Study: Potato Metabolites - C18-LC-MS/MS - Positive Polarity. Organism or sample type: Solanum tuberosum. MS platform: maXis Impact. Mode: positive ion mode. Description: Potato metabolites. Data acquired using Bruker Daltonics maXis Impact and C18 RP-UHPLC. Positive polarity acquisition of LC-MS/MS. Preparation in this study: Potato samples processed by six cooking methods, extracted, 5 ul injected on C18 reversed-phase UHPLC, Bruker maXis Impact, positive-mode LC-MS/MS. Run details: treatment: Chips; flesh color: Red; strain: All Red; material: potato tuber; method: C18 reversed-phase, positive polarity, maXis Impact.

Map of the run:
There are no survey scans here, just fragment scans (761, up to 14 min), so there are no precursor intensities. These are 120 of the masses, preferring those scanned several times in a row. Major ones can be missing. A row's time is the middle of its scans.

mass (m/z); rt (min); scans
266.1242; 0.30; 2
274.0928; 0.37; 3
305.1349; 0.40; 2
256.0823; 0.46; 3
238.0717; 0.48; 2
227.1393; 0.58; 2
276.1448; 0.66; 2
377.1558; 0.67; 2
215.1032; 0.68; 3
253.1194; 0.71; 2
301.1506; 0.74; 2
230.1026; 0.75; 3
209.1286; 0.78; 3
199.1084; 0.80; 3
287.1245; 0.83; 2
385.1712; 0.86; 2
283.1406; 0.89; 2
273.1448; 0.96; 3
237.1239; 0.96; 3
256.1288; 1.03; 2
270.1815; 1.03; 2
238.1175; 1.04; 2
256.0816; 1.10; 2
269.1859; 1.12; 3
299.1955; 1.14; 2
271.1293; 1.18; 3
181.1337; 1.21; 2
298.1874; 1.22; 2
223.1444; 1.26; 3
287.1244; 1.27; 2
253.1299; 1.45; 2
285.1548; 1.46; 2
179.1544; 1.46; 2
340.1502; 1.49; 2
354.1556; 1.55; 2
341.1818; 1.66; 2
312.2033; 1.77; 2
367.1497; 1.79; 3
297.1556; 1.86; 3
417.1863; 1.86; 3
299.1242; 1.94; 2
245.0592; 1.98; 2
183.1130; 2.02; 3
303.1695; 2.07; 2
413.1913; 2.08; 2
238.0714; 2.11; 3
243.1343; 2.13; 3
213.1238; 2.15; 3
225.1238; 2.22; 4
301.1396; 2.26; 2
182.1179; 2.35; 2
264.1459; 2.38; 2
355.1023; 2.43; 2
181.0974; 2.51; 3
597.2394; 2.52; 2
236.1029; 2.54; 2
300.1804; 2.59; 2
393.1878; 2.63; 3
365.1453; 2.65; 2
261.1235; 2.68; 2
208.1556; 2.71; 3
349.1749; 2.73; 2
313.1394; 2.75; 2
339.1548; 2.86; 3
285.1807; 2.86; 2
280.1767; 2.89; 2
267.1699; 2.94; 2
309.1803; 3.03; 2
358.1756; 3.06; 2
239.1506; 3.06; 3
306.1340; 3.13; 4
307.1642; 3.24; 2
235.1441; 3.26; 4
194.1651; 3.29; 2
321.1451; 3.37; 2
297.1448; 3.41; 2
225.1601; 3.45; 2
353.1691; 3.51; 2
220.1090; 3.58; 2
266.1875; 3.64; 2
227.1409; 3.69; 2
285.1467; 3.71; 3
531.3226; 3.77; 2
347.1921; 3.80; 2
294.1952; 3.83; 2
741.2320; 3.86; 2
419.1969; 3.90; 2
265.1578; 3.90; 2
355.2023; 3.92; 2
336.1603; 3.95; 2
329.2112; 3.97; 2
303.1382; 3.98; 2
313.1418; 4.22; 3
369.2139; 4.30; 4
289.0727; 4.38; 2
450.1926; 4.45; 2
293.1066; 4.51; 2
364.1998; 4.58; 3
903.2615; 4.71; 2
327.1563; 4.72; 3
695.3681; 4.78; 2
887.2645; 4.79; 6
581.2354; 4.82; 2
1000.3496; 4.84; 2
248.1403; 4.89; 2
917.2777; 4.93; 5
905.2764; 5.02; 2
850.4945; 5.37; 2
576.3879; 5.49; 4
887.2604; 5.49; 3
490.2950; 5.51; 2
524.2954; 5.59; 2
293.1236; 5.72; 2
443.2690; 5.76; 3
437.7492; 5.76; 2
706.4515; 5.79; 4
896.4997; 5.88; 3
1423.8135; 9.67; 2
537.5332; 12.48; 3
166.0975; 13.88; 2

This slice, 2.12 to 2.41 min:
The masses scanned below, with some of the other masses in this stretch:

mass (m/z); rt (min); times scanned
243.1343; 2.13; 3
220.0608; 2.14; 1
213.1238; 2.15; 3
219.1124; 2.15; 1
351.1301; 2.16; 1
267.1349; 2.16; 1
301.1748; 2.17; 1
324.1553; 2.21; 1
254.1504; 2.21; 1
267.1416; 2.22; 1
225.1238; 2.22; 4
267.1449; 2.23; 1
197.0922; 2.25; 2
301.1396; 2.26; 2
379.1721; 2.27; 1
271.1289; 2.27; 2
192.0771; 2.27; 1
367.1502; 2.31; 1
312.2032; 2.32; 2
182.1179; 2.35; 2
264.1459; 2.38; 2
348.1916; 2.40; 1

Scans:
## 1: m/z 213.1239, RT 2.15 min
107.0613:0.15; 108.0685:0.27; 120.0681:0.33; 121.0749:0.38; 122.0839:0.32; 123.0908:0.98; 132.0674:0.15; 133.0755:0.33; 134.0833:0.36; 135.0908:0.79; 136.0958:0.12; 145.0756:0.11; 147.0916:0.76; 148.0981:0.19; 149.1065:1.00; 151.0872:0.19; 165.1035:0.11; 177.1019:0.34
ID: Likely formula C10H16N2O3 ([M+H]+, ion C10H17N2O3+). Likely class: Diazines.
Candidates for C10H16N2O3 [M+H]+, with the chance of each: 4-(5,6-dimethylpyrazin-2-yl)butane-1,2,3-triol, Cc1ncc(CC(O)C(O)CO)nc1C (0.13); Cc1cnc(C)c(CC(O)C(O)CO)n1 (in silico) (0.06); Cc1cnc(CC(O)C(O)CO)c(C)n1 (in silico) (0.03); something else (0.78)
Fragment ions: 107.0613 C6H7N2+ (loss of C4H10O3); 108.0685 C6H8N2+•; 120.0681 C7H8N2+•; 121.0749 C7H9N2+ (loss of C3H8O3); 122.0839 C7H10N2+•; 123.0908 C7H11N2+ (loss of C3H6O3); 132.0674 C8H8N2+•; 133.0755 C8H9N2+; 134.0833 C8H10N2+•; 135.0908 C8H11N2+ (loss of C2H6O3); 145.0756 C9H9N2+; 147.0916 C9H11N2+; 149.1065 C9H13N2+ (loss of CH2O2 + H2O); 151.0872 C8H11N2O+ (loss of C2H6O2); 177.1019 C10H13N2O+ (loss of 2 H2O)

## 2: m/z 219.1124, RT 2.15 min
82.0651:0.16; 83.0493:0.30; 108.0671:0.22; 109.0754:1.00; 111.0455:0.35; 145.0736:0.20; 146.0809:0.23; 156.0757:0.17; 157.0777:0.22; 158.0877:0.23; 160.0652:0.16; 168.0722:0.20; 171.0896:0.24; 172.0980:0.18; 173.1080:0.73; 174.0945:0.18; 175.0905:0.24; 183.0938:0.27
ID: Likely formula C12H14N2O2 ([M+H]+, ion C12H15N2O2+).

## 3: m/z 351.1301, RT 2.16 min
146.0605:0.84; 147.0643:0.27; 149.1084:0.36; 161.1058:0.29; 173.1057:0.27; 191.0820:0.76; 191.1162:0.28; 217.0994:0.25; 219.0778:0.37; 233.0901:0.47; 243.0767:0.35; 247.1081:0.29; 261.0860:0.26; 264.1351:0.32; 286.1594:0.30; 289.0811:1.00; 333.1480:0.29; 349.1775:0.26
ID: Tentative formulas, best first: C15H19N4O6+ 0.20. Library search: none.

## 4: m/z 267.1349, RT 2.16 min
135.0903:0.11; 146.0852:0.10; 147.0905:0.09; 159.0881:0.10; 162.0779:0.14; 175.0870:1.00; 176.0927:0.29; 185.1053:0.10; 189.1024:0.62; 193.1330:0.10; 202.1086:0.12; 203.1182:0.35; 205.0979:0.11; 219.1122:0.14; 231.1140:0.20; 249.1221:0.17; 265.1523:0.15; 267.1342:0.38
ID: Best ion formula, uncertain: C13H19N2O4+.
Fragment ions: 135.0903 C8H11N2+ (loss of C5H8O4); 147.0905 C9H11N2+ (loss of C4H8O4); 162.0779 C9H10N2O+•; 175.0870 C10H11N2O+ (loss of C3H8O3); 189.1024 C11H13N2O+ (loss of C2H6O3); 193.1330 C11H17N2O+ (loss of C2H2O3); 202.1086 C9H16NO4+ (loss of C4H3N); 203.1182 C12H15N2O+ (loss of CH2O2 + H2O); 205.0979 C11H13N2O2+ (loss of C2H6O2); 219.1122 C12H15N2O2+ (loss of CH4O2); 231.1140 C13H15N2O2+ (loss of 2 H2O); 249.1221 C13H17N2O3+ (loss of H2O); 267.1342 C13H19N2O4+ (precursor)

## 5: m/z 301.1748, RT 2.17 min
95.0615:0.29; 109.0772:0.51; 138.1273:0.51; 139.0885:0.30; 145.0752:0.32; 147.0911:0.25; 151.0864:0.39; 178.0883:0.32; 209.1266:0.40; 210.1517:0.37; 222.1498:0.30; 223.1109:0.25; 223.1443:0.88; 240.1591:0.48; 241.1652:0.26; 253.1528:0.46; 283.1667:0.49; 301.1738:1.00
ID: Tentative formulas, best first: C14H25N2O5+ 0.75. If right, neutral C14H24N2O5, [M+H]+. Assuming C14H25N2O5+: fragments: 283.1667 C14H23N2O4+, 253.1528 C13H21N2O3+, 240.1591 C13H22NO3+, 223.1443 C12H19N2O2+, 222.1498 C13H20NO2+, 151.0864 C8H11N2O+, 147.0911 C9H11N2+, 145.0752 C9H9N2+, 138.1273 C9H16N+, 109.0772 C6H9N2+, 95.0615 C5H7N2+. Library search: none.

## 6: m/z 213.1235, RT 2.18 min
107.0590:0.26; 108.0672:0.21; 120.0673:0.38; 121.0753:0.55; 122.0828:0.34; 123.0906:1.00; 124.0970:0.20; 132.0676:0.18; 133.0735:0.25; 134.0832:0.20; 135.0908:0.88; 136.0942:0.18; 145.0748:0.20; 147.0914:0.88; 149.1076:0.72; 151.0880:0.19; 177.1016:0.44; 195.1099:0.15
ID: Likely formula C10H16N2O3 ([M+H]+, ion C10H17N2O3+). Likely class: Diazines.
Candidates for C10H16N2O3 [M+H]+, with the chance of each: 4-(5,6-dimethylpyrazin-2-yl)butane-1,2,3-triol, Cc1ncc(CC(O)C(O)CO)nc1C (0.13); Cc1cnc(C)c(CC(O)C(O)CO)n1 (in silico) (0.06); Cc1cnc(CC(O)C(O)CO)c(C)n1 (in silico) (0.03); something else (0.78)
Fragment ions: 108.0672 C6H8N2+•; 120.0673 C7H8N2+•; 121.0753 C7H9N2+ (loss of C3H8O3); 122.0828 C7H10N2+•; 123.0906 C7H11N2+ (loss of C3H6O3); 132.0676 C8H8N2+•; 134.0832 C8H10N2+•; 135.0908 C8H11N2+ (loss of C2H6O3); 145.0748 C9H9N2+; 147.0914 C9H11N2+; 149.1076 C9H13N2+ (loss of CH2O2 + H2O); 177.1016 C10H13N2O+ (loss of 2 H2O)

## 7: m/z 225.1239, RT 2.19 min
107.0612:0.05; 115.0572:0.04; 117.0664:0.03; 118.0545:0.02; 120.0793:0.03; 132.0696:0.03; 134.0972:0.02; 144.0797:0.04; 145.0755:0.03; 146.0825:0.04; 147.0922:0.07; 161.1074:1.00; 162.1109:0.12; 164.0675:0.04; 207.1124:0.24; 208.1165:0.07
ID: Likely formula C11H16N2O3 ([M+H]+, ion C11H17N2O3+).
Fragment ions: 107.0612 C6H7N2+ (loss of C5H10O3); 147.0922 C9H11N2+ (loss of C2H6O3); 161.1074 C10H13N2+ (loss of CH2O2 + H2O); 207.1124 C11H15N2O2+ (loss of H2O)

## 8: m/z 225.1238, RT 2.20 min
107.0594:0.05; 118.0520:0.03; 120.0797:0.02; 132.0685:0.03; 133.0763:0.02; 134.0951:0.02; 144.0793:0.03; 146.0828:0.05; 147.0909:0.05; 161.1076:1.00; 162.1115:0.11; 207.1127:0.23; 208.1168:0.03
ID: Likely formula C11H16N2O3 ([M+H]+, ion C11H17N2O3+).
Fragment ions: 107.0594 C6H7N2+ (loss of C5H10O3); 147.0909 C9H11N2+ (loss of C2H6O3); 161.1076 C10H13N2+ (loss of CH2O2 + H2O); 207.1127 C11H15N2O2+ (loss of H2O)

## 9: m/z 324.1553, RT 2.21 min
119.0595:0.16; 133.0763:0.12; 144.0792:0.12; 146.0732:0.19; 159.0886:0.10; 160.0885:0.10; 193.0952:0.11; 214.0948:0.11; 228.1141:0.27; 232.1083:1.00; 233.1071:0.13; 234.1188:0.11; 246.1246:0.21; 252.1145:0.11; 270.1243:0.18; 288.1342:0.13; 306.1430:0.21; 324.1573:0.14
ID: Likely formula C15H21N3O5 ([M+H]+, ion C15H22N3O5+).
Candidates for C15H21N3O5 [M+H]+, with the chance of each: O=C(O)CC(O)Cc1nc2ccc(N(CCO)CCO)cc2[nH]1 (in silico) (0.08); N#CCCCc1ncccc1NCC(=O)C(O)C(O)C(O)CO (in silico) (0.06); something else (0.86)
Fragment ions: 119.0595 C7H7N2+; 133.0763 C8H9N2+ (loss of C7H13NO5); 146.0732 C10H10O+•; 214.0948 C9H14N2O4+•; 228.1141 C13H14N3O+; 232.1083 C12H14N3O2+ (loss of C3H8O3); 246.1246 C13H16N3O2+ (loss of C2H6O3); 252.1145 C15H14N3O+; 270.1243 C15H16N3O2+ (loss of 3 H2O); 288.1342 C15H18N3O3+ (loss of 2 H2O); 306.1430 C15H20N3O4+ (loss of H2O); 324.1573 C15H22N3O5+ (precursor)

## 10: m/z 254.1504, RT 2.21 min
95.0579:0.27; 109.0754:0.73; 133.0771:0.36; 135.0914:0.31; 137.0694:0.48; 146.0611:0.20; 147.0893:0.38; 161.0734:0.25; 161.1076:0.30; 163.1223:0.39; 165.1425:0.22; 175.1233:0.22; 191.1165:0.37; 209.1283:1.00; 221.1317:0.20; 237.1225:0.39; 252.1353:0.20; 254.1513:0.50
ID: Best ion formula, uncertain: C12H20N3O3+. Another ion of the same compound would help confirm this.
Fragment ions: 109.0754 C6H9N2+ (loss of C6H11NO3); 133.0771 C8H9N2+ (loss of C4H11NO3); 135.0914 C8H11N2+ (loss of C4H9NO3); 146.0611 C9H8NO+; 161.1076 C10H13N2+ (loss of C2H7NO3); 163.1223 C10H15N2+ (loss of C2H5NO3); 175.1233 C11H15N2+ (loss of CH5NO3); 191.1165 C11H15N2O+ (loss of CH5NO2); 209.1283 C11H17N2O2+ (loss of CH3NO); 237.1225 C12H17N2O3+ (loss of NH3); 254.1513 C12H20N3O3+ (precursor)

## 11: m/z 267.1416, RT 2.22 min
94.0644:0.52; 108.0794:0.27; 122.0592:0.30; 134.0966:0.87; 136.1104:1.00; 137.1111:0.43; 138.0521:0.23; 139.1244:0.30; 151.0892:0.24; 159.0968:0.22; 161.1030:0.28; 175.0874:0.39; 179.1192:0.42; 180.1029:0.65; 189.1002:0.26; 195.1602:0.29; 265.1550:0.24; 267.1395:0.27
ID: Formula: undetermined. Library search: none.

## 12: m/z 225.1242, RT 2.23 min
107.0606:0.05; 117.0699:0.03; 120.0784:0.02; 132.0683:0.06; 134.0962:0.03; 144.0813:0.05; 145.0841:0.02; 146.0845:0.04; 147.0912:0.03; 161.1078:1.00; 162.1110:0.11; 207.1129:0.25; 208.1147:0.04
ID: Likely formula C11H16N2O3 ([M+H]+, ion C11H17N2O3+).
Fragment ions: 107.0606 C6H7N2+ (loss of C5H10O3); 144.0813 C10H10N+; 161.1078 C10H13N2+ (loss of CH2O2 + H2O); 207.1129 C11H15N2O2+ (loss of H2O)

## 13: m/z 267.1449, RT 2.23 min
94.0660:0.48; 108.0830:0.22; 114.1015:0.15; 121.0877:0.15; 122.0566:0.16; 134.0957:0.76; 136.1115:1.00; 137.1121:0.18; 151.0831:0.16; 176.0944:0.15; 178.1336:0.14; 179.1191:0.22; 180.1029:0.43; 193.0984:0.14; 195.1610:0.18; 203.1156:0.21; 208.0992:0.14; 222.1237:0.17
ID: Neutral losses: CH3NO to 222.1237, C6H10O4 to 121.0877. Small ions: 136.1115 C9H14N+, 114.1015 C5H12N3+, 94.0660 C6H8N+. Tentative formulas, best first: C12H19N4O3+ 0.20. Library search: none.

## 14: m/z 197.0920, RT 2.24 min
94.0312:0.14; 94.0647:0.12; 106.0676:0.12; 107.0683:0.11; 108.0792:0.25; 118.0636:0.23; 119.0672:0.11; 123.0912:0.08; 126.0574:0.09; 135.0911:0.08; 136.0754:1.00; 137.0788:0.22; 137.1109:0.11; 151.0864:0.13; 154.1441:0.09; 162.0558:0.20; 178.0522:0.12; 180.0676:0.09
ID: Likely formula C9H12N2O3 ([M+H]+, ion C9H13N2O3+).
Fragment ions: 94.0647 C6H8N+ (loss of C3H5NO3); 123.0912 C7H11N2+ (loss of C2H2O3); 135.0911 C8H11N2+ (loss of CH2O3); 136.0754 C8H10NO+ (loss of CH3NO2); 151.0864 C8H11N2O+ (loss of CH2O2); 162.0558 C9H8NO2+ (loss of H2O + NH3)

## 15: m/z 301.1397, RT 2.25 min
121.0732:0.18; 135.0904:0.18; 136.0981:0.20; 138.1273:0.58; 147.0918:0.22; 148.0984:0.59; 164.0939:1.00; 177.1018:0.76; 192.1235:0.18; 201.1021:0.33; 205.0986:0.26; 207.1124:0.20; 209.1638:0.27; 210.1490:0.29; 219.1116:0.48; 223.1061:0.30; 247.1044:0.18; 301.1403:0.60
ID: Small ions: 138.1273 C9H16N+. Tentative formulas, best first: C13H21N2O6+ 0.41. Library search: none.

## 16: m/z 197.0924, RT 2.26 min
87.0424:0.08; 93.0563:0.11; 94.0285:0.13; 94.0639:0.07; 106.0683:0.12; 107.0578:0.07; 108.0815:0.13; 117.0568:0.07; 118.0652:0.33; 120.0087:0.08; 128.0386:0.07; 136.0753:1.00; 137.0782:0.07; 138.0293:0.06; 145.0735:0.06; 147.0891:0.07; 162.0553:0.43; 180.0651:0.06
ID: Likely formula C9H12N2O3 ([M+H]+, ion C9H13N2O3+).
Fragment ions: 93.0563 C6H7N+•; 94.0285 C5H4NO+ (loss of C4H9NO2); 94.0639 C6H8N+ (loss of C3H5NO3); 108.0815 C7H10N+ (loss of C2H3NO3); 118.0652 C8H8N+ (loss of CH5NO3); 136.0753 C8H10NO+ (loss of CH3NO2); 162.0553 C9H8NO2+ (loss of H2O + NH3); 180.0651 C9H10NO3+ (loss of NH3)

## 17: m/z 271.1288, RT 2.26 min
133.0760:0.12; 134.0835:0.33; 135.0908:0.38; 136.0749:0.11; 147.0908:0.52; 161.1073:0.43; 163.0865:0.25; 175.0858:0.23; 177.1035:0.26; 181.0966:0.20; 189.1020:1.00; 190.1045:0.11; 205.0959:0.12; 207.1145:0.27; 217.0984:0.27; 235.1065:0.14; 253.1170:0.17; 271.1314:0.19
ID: Likely formula C12H18N2O5 ([M+H]+, ion C12H19N2O5+).
Fragment ions: 133.0760 C8H9N2+ (loss of C4H10O5); 134.0835 C8H10N2+•; 135.0908 C8H11N2+ (loss of C4H8O5); 136.0749 C8H10NO+ (loss of C4H9NO4); 147.0908 C9H11N2+ (loss of C3H8O5); 161.1073 C10H13N2+ (loss of C2H6O5); 163.0865 C9H11N2O+ (loss of C3H8O4); 175.0858 C10H11N2O+; 177.1035 C10H13N2O+ (loss of C2H6O4); 181.0966 C9H13N2O2+ (loss of C3H6O3); 189.1020 C11H13N2O+; 205.0959 C11H13N2O2+; 217.0984 C12H13N2O2+ (loss of 3 H2O); 235.1065 C12H15N2O3+ (loss of 2 H2O); 253.1170 C12H17N2O4+ (loss of H2O); 271.1314 C12H19N2O5+ (precursor)

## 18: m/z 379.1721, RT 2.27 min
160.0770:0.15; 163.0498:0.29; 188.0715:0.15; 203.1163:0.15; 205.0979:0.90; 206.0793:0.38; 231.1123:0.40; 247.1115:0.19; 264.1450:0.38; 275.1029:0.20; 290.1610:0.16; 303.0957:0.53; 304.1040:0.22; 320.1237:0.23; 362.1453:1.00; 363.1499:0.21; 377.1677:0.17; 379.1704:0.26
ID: Neutral losses: NH3 to 362.1453. Tentative formulas, best first: C19H24N4NaO3+ 0.12. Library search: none.

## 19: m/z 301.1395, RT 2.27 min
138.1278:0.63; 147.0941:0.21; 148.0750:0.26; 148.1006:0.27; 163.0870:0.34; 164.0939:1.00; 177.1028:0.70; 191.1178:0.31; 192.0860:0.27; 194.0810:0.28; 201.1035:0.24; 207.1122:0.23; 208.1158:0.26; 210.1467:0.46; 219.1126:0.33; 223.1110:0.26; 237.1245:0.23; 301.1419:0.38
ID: Neutral losses: CH2O2 + H2O to 237.1245. Tentative formulas, best first: C13H21N2O6+ 0.82. If right, neutral C13H20N2O6, [M+H]+. Assuming C13H21N2O6+: fragments: 237.1245 C12H17N2O3+, 219.1126 C12H15N2O2+, 207.1122 C11H15N2O2+, 201.1035 C12H13N2O+, 194.0810 C10H12NO3+, 192.0860 C7H14NO5+, 191.1178 C11H15N2O+, 177.1028 C10H13N2O+, 163.0870 C9H11N2O+, 148.0750 C9H10NO+, 138.1278 C9H16N+. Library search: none.

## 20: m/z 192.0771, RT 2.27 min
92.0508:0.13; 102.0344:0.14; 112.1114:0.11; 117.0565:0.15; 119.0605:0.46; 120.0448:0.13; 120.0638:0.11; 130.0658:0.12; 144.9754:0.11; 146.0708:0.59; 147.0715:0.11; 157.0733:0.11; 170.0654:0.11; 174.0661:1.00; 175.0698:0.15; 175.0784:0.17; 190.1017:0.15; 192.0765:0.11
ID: Likely formula C9H9N3O2 ([M+H]+, ion C9H10N3O2+).
Fragment ions: 102.0344 C7H4N+ (loss of C2H6N2O2); 117.0565 C8H7N+•; 119.0605 C7H7N2+ (loss of C2H3NO2); 120.0448 C7H6NO+ (loss of C2H4N2O); 146.0708 C8H8N3+ (loss of CH2O2); 174.0661 C9H8N3O+ (loss of H2O); 192.0765 C9H10N3O2+ (precursor)

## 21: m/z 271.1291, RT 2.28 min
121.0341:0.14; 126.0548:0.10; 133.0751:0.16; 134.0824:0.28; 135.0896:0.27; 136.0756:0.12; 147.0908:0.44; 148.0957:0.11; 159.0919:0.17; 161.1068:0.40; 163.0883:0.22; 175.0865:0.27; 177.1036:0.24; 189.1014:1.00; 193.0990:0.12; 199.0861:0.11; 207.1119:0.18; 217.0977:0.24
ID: Likely formula C12H18N2O5 ([M+H]+, ion C12H19N2O5+).
Fragment ions: 126.0548 C6H8NO2+ (loss of C6H11NO3); 133.0751 C8H9N2+ (loss of C4H10O5); 136.0756 C8H10NO+ (loss of C4H9NO4); 147.0908 C9H11N2+ (loss of C3H8O5); 159.0919 C10H11N2+; 161.1068 C10H13N2+ (loss of C2H6O5); 175.0865 C10H11N2O+; 189.1014 C11H13N2O+; 199.0861 C12H11N2O+; 207.1119 C11H15N2O2+ (loss of CH2O2 + H2O); 217.0977 C12H13N2O2+ (loss of 3 H2O)

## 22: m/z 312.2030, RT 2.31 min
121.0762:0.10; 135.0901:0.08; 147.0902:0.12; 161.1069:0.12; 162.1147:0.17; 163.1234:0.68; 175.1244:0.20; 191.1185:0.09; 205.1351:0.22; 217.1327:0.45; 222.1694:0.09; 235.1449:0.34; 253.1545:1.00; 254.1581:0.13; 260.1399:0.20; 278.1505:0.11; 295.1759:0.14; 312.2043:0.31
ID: Best ion formula, uncertain: C14H26N5O3+.
Fragment ions: 121.0762 C7H9N2+ (loss of C7H17N3O3); 161.1069 C10H13N2+ (loss of C4H13N3O3); 162.1147 C10H14N2+•; 163.1234 C10H15N2+ (loss of C4H11N3O3); 191.1185 C11H15N2O+ (loss of C3H11N3O2); 217.1327 C13H17N2O+; 222.1694 C11H20N5+ (loss of C3H6O3); 235.1449 C13H19N2O2+ (loss of CH7N3O); 253.1545 C13H21N2O3+ (loss of CH5N3); 295.1759 C14H23N4O3+ (loss of NH3); 312.2043 C14H26N5O3+ (precursor)

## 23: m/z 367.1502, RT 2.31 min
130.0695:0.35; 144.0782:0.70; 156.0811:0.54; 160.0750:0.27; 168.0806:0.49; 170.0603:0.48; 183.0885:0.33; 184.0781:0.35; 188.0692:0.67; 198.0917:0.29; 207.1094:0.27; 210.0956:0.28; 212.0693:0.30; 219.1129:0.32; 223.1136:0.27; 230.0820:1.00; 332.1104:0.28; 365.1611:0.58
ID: [M+H]+ of C17H22N2O7; probably 1-beta-D-Glucopyranosyl-L-tryptophan, NC(Cc1cn(C2OC(CO)C(O)C(O)C2O)c2ccccc12)C(=O)O or a near isomer.
Fragment ions: 156.0811 C11H10N+; 160.0750 C10H10NO+; 168.0806 C12H10N+ (loss of C5H13NO7); 170.0603 C11H8NO+ (loss of C6H15NO6); 183.0885 C9H13NO3+•; 188.0692 C11H10NO2+ (loss of C6H13NO5); 198.0917 C13H12NO+ (loss of C4H11NO6); 210.0956 C7H16NO6+ (loss of C10H7NO); 212.0693 C10H12O5+•; 219.1129 C12H15N2O2+ (loss of C5H8O5); 230.0820 C13H12NO3+ (loss of C4H11NO4); 332.1104 C17H18NO6+ (loss of H2O + NH3)

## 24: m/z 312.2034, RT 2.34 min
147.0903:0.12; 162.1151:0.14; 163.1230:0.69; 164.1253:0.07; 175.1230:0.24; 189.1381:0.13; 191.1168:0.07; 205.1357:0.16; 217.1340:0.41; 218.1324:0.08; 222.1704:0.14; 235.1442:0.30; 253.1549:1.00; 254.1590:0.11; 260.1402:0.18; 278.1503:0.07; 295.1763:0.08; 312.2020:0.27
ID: Best ion formula, uncertain: C14H26N5O3+.
Fragment ions: 147.0903 C9H11N2+ (loss of C5H15N3O3); 162.1151 C10H14N2+•; 163.1230 C10H15N2+ (loss of C4H11N3O3); 175.1230 C11H15N2+ (loss of C3H11N3O3); 189.1381 C12H17N2+ (loss of C2H9N3O3); 191.1168 C11H15N2O+ (loss of C3H11N3O2); 217.1340 C13H17N2O+; 222.1704 C11H20N5+ (loss of C3H6O3); 235.1442 C13H19N2O2+ (loss of CH7N3O); 253.1549 C13H21N2O3+ (loss of CH5N3); 295.1763 C14H23N4O3+ (loss of NH3); 312.2020 C14H26N5O3+ (precursor)

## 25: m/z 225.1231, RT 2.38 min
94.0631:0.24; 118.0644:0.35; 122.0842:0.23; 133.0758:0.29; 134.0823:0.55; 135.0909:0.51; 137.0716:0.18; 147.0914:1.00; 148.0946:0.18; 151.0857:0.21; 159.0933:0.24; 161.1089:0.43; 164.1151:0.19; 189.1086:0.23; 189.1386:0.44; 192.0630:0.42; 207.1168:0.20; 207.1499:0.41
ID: Likely formula C11H16N2O3 ([M+H]+, ion C11H17N2O3+).

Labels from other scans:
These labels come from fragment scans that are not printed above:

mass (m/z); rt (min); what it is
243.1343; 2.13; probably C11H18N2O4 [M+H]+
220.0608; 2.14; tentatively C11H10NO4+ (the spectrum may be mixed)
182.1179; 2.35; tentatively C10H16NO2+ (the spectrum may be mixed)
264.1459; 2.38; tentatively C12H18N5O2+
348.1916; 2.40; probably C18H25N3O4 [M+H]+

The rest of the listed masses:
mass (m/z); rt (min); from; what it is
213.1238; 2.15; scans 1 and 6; probably C10H16N2O3 [M+H]+
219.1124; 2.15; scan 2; probably C12H14N2O2 [M+H]+
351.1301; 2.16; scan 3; unlabelled
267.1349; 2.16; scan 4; tentatively C13H19N2O4+
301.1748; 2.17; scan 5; unlabelled
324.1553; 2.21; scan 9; probably C15H21N3O5 [M+H]+
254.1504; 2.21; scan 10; tentatively C12H20N3O3+
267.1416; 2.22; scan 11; unlabelled
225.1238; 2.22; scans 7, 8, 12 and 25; probably C11H16N2O3 [M+H]+
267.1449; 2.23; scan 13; unlabelled
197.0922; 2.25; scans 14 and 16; probably C9H12N2O3 [M+H]+
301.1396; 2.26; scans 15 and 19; unlabelled
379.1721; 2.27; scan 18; unlabelled
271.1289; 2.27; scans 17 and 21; probably C12H18N2O5 [M+H]+
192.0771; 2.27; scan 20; probably C9H9N3O2 [M+H]+
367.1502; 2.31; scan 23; likely 1-beta-D-Glucopyranosyl-L-tryptophan or an isomer, C17H22N2O7 [M+H]+
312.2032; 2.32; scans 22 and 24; tentatively C14H26N5O3+